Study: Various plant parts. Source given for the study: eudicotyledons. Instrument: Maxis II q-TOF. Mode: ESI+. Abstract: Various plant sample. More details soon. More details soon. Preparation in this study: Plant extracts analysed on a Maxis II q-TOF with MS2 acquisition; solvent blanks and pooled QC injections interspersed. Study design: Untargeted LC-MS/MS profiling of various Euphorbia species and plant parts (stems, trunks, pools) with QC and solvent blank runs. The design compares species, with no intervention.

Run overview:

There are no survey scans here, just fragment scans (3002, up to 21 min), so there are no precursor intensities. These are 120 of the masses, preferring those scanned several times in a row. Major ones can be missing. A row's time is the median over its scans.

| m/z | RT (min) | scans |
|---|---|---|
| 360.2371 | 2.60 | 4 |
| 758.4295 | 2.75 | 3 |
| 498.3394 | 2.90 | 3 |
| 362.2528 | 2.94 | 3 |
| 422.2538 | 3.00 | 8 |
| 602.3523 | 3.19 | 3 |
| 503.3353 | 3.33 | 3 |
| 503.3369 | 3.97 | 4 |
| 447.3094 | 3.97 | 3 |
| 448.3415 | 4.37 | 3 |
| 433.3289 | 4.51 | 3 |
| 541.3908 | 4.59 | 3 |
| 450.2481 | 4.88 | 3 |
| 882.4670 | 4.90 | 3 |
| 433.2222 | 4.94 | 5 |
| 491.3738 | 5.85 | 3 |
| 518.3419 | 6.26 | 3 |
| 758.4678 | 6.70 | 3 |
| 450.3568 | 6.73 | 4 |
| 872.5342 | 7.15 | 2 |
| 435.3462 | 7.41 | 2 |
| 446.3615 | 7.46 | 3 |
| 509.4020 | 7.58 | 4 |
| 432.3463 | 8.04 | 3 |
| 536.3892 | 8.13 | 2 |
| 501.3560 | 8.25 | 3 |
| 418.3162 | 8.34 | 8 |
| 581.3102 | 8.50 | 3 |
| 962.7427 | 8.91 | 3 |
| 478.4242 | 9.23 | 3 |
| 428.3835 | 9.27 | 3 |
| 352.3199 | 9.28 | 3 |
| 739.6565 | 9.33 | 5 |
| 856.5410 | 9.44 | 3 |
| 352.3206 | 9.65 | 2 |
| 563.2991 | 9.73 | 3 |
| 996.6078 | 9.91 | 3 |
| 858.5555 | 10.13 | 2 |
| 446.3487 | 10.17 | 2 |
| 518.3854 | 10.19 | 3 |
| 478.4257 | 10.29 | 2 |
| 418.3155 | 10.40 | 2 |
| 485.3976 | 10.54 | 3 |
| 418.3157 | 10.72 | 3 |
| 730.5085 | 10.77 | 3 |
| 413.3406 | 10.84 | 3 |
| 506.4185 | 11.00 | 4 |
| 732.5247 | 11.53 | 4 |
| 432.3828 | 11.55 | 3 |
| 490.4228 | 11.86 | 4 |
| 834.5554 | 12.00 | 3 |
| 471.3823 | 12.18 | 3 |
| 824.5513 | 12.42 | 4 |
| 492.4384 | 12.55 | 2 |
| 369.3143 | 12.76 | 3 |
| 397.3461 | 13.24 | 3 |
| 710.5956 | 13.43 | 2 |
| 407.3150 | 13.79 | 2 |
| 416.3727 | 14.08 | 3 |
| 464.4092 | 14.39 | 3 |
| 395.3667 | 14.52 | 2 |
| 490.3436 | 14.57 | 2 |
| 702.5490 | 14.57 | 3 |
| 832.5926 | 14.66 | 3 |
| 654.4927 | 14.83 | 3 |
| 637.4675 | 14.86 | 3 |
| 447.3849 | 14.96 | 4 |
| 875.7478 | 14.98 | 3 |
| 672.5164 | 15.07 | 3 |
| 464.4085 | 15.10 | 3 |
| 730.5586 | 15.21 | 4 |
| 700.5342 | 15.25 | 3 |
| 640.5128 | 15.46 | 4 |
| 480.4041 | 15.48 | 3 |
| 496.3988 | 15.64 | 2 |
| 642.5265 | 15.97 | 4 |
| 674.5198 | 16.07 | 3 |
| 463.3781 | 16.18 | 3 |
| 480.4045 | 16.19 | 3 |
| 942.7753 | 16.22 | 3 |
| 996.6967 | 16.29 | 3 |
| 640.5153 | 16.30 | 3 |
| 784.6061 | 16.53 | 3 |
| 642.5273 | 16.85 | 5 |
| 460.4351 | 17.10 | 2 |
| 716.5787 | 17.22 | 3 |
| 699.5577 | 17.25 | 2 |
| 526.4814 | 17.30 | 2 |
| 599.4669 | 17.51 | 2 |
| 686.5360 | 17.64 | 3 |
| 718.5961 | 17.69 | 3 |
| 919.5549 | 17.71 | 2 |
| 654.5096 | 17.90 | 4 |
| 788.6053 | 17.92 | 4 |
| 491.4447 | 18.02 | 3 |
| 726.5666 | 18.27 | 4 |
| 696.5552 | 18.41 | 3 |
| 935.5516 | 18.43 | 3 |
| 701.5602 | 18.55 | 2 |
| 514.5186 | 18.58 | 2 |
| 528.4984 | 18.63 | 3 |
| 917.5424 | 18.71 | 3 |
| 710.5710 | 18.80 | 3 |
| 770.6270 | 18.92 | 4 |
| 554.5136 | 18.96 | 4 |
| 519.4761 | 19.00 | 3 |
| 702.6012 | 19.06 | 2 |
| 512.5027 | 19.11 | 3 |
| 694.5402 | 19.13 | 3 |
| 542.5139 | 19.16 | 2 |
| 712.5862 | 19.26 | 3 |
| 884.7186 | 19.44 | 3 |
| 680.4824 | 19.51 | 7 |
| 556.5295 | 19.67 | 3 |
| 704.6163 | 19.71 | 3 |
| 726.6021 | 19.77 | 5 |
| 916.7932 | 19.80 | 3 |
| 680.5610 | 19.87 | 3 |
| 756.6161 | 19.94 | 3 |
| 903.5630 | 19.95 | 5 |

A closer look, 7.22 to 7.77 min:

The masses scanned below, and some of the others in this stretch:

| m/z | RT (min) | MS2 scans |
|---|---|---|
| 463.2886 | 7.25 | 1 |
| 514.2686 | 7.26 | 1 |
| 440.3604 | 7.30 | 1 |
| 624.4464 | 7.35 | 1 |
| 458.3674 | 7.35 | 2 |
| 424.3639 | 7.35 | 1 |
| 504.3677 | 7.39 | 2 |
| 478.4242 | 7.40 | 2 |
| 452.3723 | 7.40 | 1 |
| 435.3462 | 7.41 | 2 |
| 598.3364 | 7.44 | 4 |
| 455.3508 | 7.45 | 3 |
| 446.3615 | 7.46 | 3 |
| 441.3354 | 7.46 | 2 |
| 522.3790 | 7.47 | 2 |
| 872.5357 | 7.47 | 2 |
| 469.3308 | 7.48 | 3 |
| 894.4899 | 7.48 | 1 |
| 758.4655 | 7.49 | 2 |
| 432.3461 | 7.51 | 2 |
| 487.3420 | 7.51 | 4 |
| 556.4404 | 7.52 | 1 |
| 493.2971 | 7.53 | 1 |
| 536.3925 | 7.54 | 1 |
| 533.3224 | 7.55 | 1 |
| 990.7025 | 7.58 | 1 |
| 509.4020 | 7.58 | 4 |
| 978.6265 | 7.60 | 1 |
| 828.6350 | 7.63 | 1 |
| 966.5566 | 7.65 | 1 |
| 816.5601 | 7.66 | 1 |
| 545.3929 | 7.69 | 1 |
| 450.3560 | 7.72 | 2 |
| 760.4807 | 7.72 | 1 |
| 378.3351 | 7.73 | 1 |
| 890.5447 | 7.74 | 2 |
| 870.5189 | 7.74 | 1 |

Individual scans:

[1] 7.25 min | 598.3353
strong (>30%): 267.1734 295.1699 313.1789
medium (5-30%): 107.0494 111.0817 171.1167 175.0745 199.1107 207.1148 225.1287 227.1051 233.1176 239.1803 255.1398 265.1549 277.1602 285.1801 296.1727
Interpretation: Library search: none. Candidate ion formulas, none certain: C27H53NO11P+ 0.19; C32H49NNaO8+ 0.13.

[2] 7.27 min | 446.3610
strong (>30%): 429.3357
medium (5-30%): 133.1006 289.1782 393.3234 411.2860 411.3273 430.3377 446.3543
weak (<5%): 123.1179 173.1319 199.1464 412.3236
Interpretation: Tentative composition C28H48NO3+. (p = 0.84).
Peak formulas, by exact mass: 429.3357 C28H45O3+ loss of NH3; 412.3236 C27H42NO2+; 411.3273 C28H43O2+ loss of H2O + NH3; 289.1782 C18H25O3+; 199.1464 C15H19+; 173.1319 C13H17+

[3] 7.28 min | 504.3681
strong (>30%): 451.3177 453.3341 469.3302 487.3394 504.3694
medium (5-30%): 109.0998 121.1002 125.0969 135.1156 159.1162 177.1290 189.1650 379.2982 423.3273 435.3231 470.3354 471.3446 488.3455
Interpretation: Likely formula C30H46O5 ([M+NH4]+, ion C30H50NO5+). (p = 0.91).
Peak formulas, by exact mass: 504.3694 C30H50NO5+ (precursor); 487.3394 C30H47O5+ loss of NH3; 469.3302 C30H45O4+ loss of H2O + NH3; 451.3177 C30H43O3+ loss of 2 H2O + NH3; 423.3273 C29H43O2+; 379.2982 C27H39O+; 189.1650 C14H21+; 177.1290 C12H17O+; 125.0969 C8H13O+; 109.0998 C8H13+

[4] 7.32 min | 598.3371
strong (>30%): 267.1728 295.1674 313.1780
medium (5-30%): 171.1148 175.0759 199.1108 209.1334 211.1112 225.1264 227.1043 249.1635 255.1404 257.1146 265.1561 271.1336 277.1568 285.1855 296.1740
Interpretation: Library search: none. Candidate ion formulas, none certain: C34H48NO8+ 0.16; C27H53NO11P+ 0.13.

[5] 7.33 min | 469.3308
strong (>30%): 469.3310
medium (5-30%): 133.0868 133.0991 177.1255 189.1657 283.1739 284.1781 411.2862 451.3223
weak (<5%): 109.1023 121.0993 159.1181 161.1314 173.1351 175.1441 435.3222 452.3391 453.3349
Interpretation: Tentative composition C30H45O4+. (p = 0.80).
Peak formulas, by exact mass: 469.3310 C30H45O4+ (precursor); 451.3223 C30H43O3+ loss of H2O; 411.2862 C27H39O3+ loss of C3H6O; 177.1255 C12H17O+; 109.1023 C8H13+

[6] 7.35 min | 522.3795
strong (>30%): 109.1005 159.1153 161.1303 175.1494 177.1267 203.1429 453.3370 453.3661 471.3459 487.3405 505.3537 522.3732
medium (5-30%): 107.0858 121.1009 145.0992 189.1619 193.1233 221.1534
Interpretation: Likely formula C30H48O6 ([M+NH4]+, ion C30H52NO6+). (p = 0.95).
Peak formulas, by exact mass: 522.3732 C30H52NO6+ (precursor); 505.3537 C30H49O6+ loss of NH3; 487.3405 C30H47O5+ loss of H2O + NH3; 221.1534 C14H21O2+; 203.1429 C14H19O+; 193.1233 C12H17O2+; 189.1619 C14H21+; 177.1267 C12H17O+; 145.0992 C11H13+; 109.1005 C8H13+; 107.0858 C8H11+

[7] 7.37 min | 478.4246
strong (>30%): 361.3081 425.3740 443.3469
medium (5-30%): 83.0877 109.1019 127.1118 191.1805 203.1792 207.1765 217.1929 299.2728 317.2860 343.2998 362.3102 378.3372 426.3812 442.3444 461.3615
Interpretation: Likely formula C30H52O3 ([M+NH4]+, ion C30H56NO3+). (p = 0.94).
Peak formulas, by exact mass: 425.3740 C30H49O+ loss of 2 H2O + NH3; 378.3372 C24H44NO2+; 361.3081 C24H41O2+; 317.2860 C22H37O+; 217.1929 C16H25+; 203.1792 C15H23+; 191.1805 C14H23+; 127.1118 C8H15O+; 109.1019 C8H13+

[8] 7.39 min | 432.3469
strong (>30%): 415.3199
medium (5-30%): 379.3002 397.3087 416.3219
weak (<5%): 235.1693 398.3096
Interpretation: Composition C27H46NO3+; not identified further. (p = 1.00). Likely class: Steroids and steroid derivatives.
Peak formulas, by exact mass: 415.3199 C27H43O3+ loss of NH3; 397.3087 C27H41O2+ loss of H2O + NH3; 379.3002 C27H39O+ loss of 2 H2O + NH3; 235.1693 C15H23O2+

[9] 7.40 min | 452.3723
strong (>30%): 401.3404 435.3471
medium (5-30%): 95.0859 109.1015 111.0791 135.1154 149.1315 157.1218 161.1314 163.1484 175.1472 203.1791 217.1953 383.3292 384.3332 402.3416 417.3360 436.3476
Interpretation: Likely formula C27H46O4 ([M+NH4]+, ion C27H50NO4+). (p = 0.97).
Peak formulas, by exact mass: 435.3471 C27H47O4+ loss of NH3; 417.3360 C27H45O3+ loss of H2O + NH3; 217.1953 C16H25+; 203.1791 C15H23+; 157.1218 C9H17O2+; 111.0791 C7H11O+; 109.1015 C8H13+; 95.0859 C7H11+

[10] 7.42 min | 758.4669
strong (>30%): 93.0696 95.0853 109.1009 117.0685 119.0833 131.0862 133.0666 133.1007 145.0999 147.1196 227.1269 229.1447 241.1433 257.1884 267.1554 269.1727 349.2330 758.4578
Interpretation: Tentative composition C39H68NO13+. A better scan would help confirm this. (p = 0.78).
Peak formulas, by exact mass: 349.2330 C21H33O4+; 269.1727 C15H25O4+; 267.1554 C15H23O4+; 257.1884 C18H25O+; 241.1433 C13H21O4+; 229.1447 C12H21O4+; 227.1269 C12H19O4+; 145.0999 C11H13+; 131.0862 C10H11+; 117.0685 C9H9+; 109.1009 C8H13+; 95.0853 C7H11+; 93.0696 C7H9+

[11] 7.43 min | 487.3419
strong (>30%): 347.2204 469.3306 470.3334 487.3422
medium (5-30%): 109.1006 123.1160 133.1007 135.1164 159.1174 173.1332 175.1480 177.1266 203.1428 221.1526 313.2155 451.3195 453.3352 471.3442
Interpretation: Composition C30H47O5+; not identified further. (p = 1.00).
Peak formulas, by exact mass: 487.3422 C30H47O5+ (precursor); 469.3306 C30H45O4+ loss of H2O; 451.3195 C30H43O3+ loss of 2 H2O; 347.2204 C21H31O4+; 313.2155 C21H29O2+; 221.1526 C14H21O2+; 203.1428 C14H19O+; 177.1266 C12H17O+; 173.1332 C13H17+; 109.1006 C8H13+

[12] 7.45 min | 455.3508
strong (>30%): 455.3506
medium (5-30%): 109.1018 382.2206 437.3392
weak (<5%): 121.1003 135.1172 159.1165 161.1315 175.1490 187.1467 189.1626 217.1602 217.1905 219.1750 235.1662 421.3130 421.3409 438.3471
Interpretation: Composition C30H47O3+; not identified further. (p = 0.93).
Peak formulas, by exact mass: 455.3506 C30H47O3+ (precursor); 437.3392 C30H45O2+ loss of H2O; 421.3130 C29H41O2+; 235.1662 C15H23O2+; 219.1750 C15H23O+; 217.1602 C15H21O+; 189.1626 C14H21+; 187.1467 C14H19+; 109.1018 C8H13+

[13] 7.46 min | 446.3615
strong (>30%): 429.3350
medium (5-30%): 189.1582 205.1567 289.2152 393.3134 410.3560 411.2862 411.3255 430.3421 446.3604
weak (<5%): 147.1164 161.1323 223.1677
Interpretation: Composition C28H48NO3+; not identified further. (p = 0.98).
Peak formulas, by exact mass: 446.3604 C28H48NO3+ (precursor); 429.3350 C28H45O3+ loss of NH3; 411.3255 C28H43O2+ loss of H2O + NH3; 393.3134 C28H41O+ loss of 2 H2O + NH3; 289.2152 C19H29O2+; 223.1677 C14H23O2+; 205.1567 C14H21O+

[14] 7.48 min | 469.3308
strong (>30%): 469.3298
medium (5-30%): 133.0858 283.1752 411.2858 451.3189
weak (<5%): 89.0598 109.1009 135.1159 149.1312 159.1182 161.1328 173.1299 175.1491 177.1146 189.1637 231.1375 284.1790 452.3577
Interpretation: Tentative composition C30H45O4+. (p = 0.80).
Peak formulas, by exact mass: 469.3298 C30H45O4+ (precursor); 451.3189 C30H43O3+ loss of H2O; 411.2858 C27H39O3+ loss of C3H6O; 231.1375 C15H19O2+; 189.1637 C14H21+; 109.1009 C8H13+

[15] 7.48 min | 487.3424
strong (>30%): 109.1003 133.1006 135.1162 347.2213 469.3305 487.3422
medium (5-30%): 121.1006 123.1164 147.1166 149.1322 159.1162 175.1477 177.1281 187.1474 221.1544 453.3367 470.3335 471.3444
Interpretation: Composition C30H47O5+; not identified further. (p = 1.00).
Peak formulas, by exact mass: 487.3422 C30H47O5+ (precursor); 469.3305 C30H45O4+ loss of H2O; 347.2213 C21H31O4+; 221.1544 C14H21O2+; 187.1474 C14H19+; 177.1281 C12H17O+; 109.1003 C8H13+

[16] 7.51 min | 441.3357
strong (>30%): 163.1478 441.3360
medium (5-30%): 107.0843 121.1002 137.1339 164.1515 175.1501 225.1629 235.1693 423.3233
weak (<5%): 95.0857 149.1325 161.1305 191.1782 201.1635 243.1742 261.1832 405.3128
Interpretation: Tentative composition C29H45O3+. (p = 0.63).
Peak formulas, by exact mass: 441.3360 C29H45O3+ (precursor); 423.3233 C29H43O2+ loss of H2O; 405.3128 C29H41O+ loss of 2 H2O; 261.1832 C17H25O2+; 243.1742 C17H23O+; 235.1693 C15H23O2+; 225.1629 C17H21+; 201.1635 C15H21+; 191.1782 C14H23+; 137.1339 C10H17+; 107.0843 C8H11+; 95.0857 C7H11+

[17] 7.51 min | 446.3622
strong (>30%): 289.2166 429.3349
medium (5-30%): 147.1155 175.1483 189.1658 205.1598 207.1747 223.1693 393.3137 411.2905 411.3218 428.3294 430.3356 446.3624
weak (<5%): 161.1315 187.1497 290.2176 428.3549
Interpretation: Composition C28H48NO3+; not identified further. (p = 0.98).
Peak formulas, by exact mass: 446.3624 C28H48NO3+ (precursor); 429.3349 C28H45O3+ loss of NH3; 428.3549 C28H46NO2+ loss of H2O; 411.3218 C28H43O2+ loss of H2O + NH3; 393.3137 C28H41O+ loss of 2 H2O + NH3; 289.2166 C19H29O2+; 223.1693 C14H23O2+; 207.1747 C14H23O+; 205.1598 C14H21O+; 187.1497 C14H19+

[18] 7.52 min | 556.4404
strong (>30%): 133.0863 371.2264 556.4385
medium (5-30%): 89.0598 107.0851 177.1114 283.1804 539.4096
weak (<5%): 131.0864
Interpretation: Tentatively Octaethylene glycol monododecyl ether, CCCCCCCCCCCCOCCOCCOCCOCCOCCOCCOCCOCCO or a related isomer (C28H58O9, [M+NH4]+). (p = 0.51). Likely class: Organooxygen compounds.
Candidates for C28H58O9 [M+NH4]+, with the chance of each: 0.40 Octaethylene glycol monododecyl ether, CCCCCCCCCCCCOCCOCCOCCOCCOCCOCCOCCOCCO; 0.60 not listed
Peak formulas, by exact mass: 556.4385 C28H62NO9+ (precursor); 539.4096 C28H59O9+ loss of NH3; 371.2264 C16H35O9+; 177.1114 C8H17O4+; 131.0864 C10H11+; 107.0851 C8H11+; 89.0598 C4H9O2+

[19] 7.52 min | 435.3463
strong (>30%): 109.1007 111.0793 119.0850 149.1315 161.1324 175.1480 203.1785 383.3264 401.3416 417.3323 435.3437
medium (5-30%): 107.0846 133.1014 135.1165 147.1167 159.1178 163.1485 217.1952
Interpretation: Elutes with scan 9, and together they fit one molecule, C27H46O4, as [M+NH4]+ there and [M+H]+ here. The ion is then C27H47O4+.
Peak formulas, by exact mass: 435.3437 C27H47O4+ (precursor); 417.3323 C27H45O3+ loss of H2O; 217.1952 C16H25+; 203.1785 C15H23+; 119.0850 C9H11+; 111.0793 C7H11O+; 109.1007 C8H13+; 107.0846 C8H11+

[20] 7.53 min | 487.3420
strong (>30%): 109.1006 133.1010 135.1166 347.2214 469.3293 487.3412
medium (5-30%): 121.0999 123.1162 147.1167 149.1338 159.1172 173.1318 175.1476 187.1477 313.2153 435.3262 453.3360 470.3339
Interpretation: Composition C30H47O5+; not identified further. (p = 1.00).
Peak formulas, by exact mass: 487.3412 C30H47O5+ (precursor); 469.3293 C30H45O4+ loss of H2O; 347.2214 C21H31O4+; 313.2153 C21H29O2+; 187.1477 C14H19+; 173.1318 C13H17+; 109.1006 C8H13+

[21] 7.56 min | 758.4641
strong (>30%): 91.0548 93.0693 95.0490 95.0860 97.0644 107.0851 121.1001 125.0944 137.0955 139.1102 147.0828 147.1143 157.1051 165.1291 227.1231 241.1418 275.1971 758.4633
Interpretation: Tentative composition C39H68NO13+. A better scan would help confirm this. (p = 0.66).
Peak formulas, by exact mass: 758.4633 C39H68NO13+ (precursor); 275.1971 C18H27O2+; 241.1418 C13H21O4+; 139.1102 C9H15O+; 137.0955 C9H13O+; 125.0944 C8H13O+; 107.0851 C8H11+; 97.0644 C6H9O+; 95.0860 C7H11+; 95.0490 C6H7O+; 93.0693 C7H9+; 91.0548 C7H7+

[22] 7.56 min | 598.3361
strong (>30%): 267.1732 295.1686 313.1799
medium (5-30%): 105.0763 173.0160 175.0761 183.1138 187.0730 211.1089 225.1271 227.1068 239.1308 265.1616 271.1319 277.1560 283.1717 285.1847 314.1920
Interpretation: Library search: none. Candidate ion formulas, none certain: C27H53NO11P+ 0.19; C34H48NO8+ 0.18.

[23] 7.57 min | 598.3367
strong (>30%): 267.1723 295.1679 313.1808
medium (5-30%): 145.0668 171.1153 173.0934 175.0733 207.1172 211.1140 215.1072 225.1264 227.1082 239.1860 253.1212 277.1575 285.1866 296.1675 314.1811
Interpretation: Tentative composition C34H48NO8+. (p = 0.68).
Peak formulas, by exact mass: 314.1811 C12H28NO8+; 313.1808 C20H25O3+; 296.1675 C12H26NO7+; 295.1679 C20H23O2+; 285.1866 C19H25O2+; 277.1575 C20H21O+; 267.1723 C19H23O+; 253.1212 C17H17O2+; 227.1082 C15H15O2+; 225.1264 C16H17O+; 215.1072 C14H15O2+; 207.1172 C16H15+; 175.0733 C11H11O2+; 171.1153 C13H15+

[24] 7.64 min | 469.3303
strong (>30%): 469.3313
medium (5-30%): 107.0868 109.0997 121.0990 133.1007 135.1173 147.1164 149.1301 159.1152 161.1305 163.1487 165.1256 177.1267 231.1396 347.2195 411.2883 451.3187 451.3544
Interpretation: Tentative composition C28H46NaO4+. This ion alone may not settle the call. (p = 0.88).
Peak formulas, by exact mass: 469.3313 C28H46NaO4+ (precursor); 451.3187 C28H44NaO3+ loss of H2O; 231.1396 C15H19O2+; 107.0868 C8H11+

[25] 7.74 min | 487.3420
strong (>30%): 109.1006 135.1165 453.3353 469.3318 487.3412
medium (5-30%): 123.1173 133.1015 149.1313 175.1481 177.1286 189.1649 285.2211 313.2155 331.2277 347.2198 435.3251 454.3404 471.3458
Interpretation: Composition C30H47O5+; not identified further. (p = 1.00).
Peak formulas, by exact mass: 487.3412 C30H47O5+ (precursor); 469.3318 C30H45O4+ loss of H2O; 347.2198 C21H31O4+; 331.2277 C21H31O3+; 313.2155 C21H29O2+; 285.2211 C20H29O+; 189.1649 C14H21+; 177.1286 C12H17O+; 109.1006 C8H13+

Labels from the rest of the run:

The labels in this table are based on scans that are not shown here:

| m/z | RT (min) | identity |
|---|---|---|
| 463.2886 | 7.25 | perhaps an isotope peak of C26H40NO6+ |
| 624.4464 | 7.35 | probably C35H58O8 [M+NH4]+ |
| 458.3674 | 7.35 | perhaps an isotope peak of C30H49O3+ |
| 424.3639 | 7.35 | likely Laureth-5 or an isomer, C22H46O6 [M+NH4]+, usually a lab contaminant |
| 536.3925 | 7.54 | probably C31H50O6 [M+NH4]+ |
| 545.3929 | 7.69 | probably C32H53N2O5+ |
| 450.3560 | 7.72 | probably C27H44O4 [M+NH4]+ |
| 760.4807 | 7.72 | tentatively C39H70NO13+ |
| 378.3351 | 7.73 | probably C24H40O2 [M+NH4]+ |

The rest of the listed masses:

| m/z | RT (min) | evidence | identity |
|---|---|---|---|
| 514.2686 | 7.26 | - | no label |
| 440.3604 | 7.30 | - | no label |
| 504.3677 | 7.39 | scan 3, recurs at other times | probably C30H46O5 [M+NH4]+ (perhaps background, or a peak's tail) |
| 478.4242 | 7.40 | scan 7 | probably C30H52O3 [M+NH4]+ |
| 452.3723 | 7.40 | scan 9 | probably C27H46O4 [M+NH4]+ |
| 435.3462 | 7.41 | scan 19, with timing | probably [M+H]+ of the molecule that gives 452.3723 (C27H46O4) |
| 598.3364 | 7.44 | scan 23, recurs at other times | tentatively C34H48NO8+ (perhaps background, or a peak's tail) |
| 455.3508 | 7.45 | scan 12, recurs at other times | C30H47O3+ (perhaps background, or a peak's tail) |
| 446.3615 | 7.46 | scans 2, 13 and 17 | tentatively C28H48NO3+ |
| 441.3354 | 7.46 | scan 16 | tentatively C29H45O3+ |
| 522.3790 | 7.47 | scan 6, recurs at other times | probably C30H48O6 [M+NH4]+ (perhaps background, or a peak's tail) |
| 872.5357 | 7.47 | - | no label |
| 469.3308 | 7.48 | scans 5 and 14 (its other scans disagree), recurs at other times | tentatively C30H45O4+ (perhaps background, or a peak's tail) |
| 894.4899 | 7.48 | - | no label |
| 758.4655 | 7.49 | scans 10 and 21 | tentatively C39H68NO13+ |
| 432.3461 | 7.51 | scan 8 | C27H46NO3+ |
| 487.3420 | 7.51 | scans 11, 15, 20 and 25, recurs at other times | C30H47O5+ (perhaps background, or a peak's tail) |
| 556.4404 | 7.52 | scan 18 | tentatively Octaethylene glycol monododecyl ether or an isomer, C28H58O9 [M+NH4]+, usually a lab contaminant |
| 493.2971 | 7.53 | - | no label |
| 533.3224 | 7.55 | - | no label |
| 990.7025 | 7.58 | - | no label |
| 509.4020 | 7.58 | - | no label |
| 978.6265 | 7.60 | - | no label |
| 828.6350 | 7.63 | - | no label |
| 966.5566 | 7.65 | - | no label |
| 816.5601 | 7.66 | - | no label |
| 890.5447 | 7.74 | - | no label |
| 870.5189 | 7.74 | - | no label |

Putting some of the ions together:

- At 7.40 min, 2 masses probably come from one molecule, C27H46O4: 452.3723 [M+NH4]+ and 435.3462 [M+H]+.